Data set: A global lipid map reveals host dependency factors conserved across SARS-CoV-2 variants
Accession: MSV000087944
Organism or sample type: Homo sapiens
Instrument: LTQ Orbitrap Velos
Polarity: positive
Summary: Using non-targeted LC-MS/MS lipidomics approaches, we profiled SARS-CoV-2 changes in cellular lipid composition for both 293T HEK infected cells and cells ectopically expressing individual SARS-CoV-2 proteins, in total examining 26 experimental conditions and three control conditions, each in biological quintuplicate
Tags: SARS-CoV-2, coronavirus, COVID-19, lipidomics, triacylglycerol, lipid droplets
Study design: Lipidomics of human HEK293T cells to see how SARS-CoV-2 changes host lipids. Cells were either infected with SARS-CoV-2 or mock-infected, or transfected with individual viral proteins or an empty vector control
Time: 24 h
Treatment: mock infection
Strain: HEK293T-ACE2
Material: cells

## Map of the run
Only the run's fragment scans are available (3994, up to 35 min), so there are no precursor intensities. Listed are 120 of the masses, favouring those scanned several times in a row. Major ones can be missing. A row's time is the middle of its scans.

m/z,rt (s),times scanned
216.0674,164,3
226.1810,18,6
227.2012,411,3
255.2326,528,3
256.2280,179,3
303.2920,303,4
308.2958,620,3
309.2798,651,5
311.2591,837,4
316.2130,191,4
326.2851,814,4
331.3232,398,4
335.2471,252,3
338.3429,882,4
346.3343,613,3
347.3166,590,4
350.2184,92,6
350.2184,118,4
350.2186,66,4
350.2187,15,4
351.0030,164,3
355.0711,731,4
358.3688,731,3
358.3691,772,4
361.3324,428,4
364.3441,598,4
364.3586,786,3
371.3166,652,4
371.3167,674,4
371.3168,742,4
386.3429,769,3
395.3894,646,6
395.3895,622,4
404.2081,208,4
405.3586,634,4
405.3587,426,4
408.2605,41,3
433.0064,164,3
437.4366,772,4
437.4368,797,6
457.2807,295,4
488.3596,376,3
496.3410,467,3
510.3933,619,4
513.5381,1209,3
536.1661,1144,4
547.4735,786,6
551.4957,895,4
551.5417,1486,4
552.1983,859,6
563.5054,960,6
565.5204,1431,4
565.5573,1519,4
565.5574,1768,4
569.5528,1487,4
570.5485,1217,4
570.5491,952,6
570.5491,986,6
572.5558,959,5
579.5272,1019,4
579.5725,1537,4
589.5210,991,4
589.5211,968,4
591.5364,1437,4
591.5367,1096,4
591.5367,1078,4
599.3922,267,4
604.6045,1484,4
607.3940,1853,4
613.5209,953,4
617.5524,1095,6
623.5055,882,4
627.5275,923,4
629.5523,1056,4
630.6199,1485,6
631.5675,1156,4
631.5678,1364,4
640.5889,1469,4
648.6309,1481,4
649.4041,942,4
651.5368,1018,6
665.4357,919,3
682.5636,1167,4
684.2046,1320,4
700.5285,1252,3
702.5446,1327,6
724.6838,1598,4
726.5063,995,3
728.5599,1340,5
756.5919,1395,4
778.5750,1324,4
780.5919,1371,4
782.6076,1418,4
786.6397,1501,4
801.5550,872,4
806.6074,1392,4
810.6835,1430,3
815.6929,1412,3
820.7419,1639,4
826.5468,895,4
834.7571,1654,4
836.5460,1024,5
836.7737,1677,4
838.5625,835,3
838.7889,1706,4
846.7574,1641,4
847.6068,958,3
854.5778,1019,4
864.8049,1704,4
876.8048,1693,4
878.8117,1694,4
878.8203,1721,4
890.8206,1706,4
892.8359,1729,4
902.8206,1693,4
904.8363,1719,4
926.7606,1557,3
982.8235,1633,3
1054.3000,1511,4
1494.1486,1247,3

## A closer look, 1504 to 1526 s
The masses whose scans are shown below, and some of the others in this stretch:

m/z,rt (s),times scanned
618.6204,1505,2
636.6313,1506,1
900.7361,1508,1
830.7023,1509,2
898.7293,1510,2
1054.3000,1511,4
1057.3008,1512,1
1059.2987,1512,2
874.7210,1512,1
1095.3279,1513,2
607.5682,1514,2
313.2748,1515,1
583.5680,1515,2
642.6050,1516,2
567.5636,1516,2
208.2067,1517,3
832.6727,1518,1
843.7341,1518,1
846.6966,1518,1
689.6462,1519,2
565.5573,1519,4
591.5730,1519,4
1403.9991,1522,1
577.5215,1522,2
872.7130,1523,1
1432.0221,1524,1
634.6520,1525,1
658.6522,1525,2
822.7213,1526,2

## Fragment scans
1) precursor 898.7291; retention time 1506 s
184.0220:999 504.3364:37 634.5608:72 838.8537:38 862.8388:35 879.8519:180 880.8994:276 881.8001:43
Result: Ion formula probably C52H101NO8P+. This scan alone may not settle the call.

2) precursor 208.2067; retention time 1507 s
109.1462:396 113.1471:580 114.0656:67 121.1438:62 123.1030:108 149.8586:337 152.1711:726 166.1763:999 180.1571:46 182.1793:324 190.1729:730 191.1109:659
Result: Ion formula probably C14H26N+. Some main peaks are unassigned, so the spectrum may be mixed.

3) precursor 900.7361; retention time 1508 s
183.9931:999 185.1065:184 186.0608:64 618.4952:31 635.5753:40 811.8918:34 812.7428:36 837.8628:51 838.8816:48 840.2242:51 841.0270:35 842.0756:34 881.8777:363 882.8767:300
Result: Ion formula probably C52H101NO8P+. What was isolated is the M+2 isotope of that ion.

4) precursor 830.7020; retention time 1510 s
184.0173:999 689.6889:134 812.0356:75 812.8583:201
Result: A weak lead: PE O-43:1, C48H96NO7P, [M+H]+.
Peak assignments:
184.0173 C7H7NO3P+

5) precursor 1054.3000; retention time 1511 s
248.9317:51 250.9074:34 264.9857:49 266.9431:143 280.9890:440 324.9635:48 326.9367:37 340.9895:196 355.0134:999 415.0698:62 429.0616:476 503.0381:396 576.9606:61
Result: Reads as siloxane background ion. This scan alone may not settle the call.

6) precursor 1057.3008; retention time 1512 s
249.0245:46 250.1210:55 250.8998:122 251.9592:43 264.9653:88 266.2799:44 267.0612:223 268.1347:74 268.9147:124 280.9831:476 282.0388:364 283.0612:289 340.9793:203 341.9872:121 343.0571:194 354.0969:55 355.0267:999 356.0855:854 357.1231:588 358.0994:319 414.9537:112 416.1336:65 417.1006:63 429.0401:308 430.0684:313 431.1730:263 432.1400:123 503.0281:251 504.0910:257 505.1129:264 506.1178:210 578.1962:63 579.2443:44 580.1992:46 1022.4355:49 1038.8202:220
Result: Reads as siloxane background ion. This scan alone may not settle the call.

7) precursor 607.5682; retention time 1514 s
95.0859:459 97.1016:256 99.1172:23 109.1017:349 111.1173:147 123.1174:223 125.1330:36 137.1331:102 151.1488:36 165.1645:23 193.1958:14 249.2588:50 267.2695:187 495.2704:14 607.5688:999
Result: The ion is C39H75O4+. Class: Glycerolipids.
Peak assignments:
607.5688 C39H75O4+ (precursor)
267.2695 C18H35O+
249.2588 C18H33+
165.1645 C12H21+
151.1488 C11H19+
137.1331 C10H17+
125.1330 C9H17+
123.1174 C9H15+
111.1173 C8H15+
109.1017 C8H13+
99.1172 C7H15+
97.1016 C7H13+
95.0859 C7H11+

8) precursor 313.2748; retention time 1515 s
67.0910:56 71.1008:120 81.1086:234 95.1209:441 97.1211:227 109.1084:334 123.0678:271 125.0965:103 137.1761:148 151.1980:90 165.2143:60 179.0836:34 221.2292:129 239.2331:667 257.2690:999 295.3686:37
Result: Ion formula probably C19H37O3+. This scan alone may not settle the call. Some main peaks are unassigned, so the spectrum may be mixed.

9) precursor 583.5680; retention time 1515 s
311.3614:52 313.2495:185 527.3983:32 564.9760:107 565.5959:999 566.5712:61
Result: Ion formula probably C37H75O4+. This scan alone may not settle the call. Some main peaks are unassigned, so the spectrum may be mixed.

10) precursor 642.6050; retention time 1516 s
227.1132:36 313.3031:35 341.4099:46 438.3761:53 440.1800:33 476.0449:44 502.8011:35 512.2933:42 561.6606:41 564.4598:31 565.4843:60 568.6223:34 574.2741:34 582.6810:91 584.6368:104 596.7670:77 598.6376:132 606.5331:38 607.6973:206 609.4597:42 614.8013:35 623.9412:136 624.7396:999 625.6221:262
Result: The ion is C39H80NO5+. This scan alone may not settle the call.

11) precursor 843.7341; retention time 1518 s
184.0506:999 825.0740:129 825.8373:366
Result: Likely the lipid SM 44:1;O2 (C49H99N2O6P, [M+H]+). This scan alone may not settle the call.

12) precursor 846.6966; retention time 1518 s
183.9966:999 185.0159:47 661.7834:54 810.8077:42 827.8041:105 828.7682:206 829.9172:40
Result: Ion formula probably C48H97NO8P+. Some main peaks are unassigned, so the spectrum may be mixed.

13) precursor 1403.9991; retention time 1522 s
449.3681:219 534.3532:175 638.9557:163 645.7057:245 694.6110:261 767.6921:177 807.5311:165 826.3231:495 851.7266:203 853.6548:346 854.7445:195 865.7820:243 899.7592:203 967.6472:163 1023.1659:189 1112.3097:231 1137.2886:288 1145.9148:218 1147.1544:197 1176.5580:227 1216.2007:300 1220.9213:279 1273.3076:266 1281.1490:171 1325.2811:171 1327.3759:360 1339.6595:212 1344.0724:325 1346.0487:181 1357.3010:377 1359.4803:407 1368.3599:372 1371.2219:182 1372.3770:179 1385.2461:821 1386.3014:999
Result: Ion formula probably C77H145O17P2+. Another ion of the same compound would help confirm this. Some main peaks are unassigned, so the spectrum may be mixed.

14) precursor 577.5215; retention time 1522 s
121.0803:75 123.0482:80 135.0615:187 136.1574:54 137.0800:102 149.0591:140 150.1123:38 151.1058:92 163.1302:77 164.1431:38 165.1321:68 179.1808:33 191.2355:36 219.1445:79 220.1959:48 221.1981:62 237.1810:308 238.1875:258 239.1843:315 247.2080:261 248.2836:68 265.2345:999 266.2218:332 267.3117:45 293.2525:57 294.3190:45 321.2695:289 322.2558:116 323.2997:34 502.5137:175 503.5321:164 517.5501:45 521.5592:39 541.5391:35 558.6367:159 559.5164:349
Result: The ion is C37H69O4+. This scan alone may not settle the call. Some main peaks are unassigned, so the spectrum may be mixed.

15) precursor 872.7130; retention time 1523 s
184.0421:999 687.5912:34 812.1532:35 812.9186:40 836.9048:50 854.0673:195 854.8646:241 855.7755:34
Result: The ion is C50H99NO8P+. This scan alone may not settle the call.

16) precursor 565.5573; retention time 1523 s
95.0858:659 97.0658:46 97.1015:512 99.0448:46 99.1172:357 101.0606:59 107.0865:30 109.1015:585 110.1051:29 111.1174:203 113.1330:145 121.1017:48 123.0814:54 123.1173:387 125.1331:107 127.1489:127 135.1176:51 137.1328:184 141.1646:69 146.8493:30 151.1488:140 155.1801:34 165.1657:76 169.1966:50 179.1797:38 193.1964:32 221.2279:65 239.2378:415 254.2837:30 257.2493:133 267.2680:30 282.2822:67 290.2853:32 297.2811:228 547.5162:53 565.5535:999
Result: Tentative formulas, best first: C37H73O3+ 0.87. The first would be C37H72O3 as [M+H]+. If C37H73O3+: assigned product ions: 297.2811 C19H37O2+, 257.2493 C16H33O2+, 239.2378 C16H31O+, 221.2279 C16H29+, 193.1964 C14H25+, 179.1797 C13H23+, 169.1966 C12H25+, 155.1801 C11H23+, 151.1488 C11H19+, 141.1646 C10H21+, 137.1328 C10H17+, 135.1176 C10H15+, 127.1489 C9H19+, 125.1331 C9H17+, 123.1173 C9H15+, 123.0814 C8H11O+, 121.1017 C9H13+, 113.1330 C8H17+, 111.1174 C8H15+, 109.1015 C8H13+, 107.0865 C8H11+, 101.0606 C5H9O2+, 99.1172 C7H15+, 99.0448 C5H7O2+, 97.1015 C7H13+, 97.0658 C6H9O+, 95.0858 C7H11+.

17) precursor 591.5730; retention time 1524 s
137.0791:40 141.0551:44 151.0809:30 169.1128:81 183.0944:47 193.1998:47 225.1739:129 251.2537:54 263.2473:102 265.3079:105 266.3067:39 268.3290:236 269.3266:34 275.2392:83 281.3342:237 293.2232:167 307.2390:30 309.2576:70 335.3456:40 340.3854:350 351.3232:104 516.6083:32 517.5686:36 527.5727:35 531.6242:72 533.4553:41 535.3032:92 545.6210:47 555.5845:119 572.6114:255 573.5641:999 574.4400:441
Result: Ion formula probably C39H75O3+.

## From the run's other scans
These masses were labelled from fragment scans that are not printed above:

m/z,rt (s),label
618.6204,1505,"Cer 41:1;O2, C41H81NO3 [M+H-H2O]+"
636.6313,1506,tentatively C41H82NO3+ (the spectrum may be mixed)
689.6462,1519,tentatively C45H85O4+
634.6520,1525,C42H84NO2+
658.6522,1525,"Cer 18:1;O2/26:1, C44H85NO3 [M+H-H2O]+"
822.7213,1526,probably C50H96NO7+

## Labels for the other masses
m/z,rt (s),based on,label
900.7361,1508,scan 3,perhaps an isotope peak of C52H101NO8P+
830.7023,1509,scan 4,"tentatively PE O-43:1, C48H96NO7P [M+H]+"
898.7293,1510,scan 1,tentatively C52H101NO8P+
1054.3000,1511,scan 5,probably a siloxane background ion
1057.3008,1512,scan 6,probably a siloxane background ion
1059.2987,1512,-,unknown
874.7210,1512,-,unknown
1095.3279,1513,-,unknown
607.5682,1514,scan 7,C39H75O4+
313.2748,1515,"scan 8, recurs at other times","tentatively C19H37O3+ (the spectrum may be mixed) (perhaps background, or a peak's tail)"
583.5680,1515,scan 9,tentatively C37H75O4+ (the spectrum may be mixed)
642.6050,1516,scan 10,probably C39H80NO5+
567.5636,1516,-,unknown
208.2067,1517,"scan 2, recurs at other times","tentatively C14H26N+ (the spectrum may be mixed) (perhaps background, or a peak's tail)"
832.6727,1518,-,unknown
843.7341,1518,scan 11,"likely SM 44:1;O2, C49H99N2O6P [M+H]+"
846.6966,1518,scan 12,tentatively C48H97NO8P+ (the spectrum may be mixed)
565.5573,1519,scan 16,unknown
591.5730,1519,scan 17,tentatively C39H75O3+
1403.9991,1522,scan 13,tentatively C77H145O17P2+ (the spectrum may be mixed)
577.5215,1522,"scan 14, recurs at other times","probably C37H69O4+ (the spectrum may be mixed) (perhaps background, or a peak's tail)"
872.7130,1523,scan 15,probably C50H99NO8P+
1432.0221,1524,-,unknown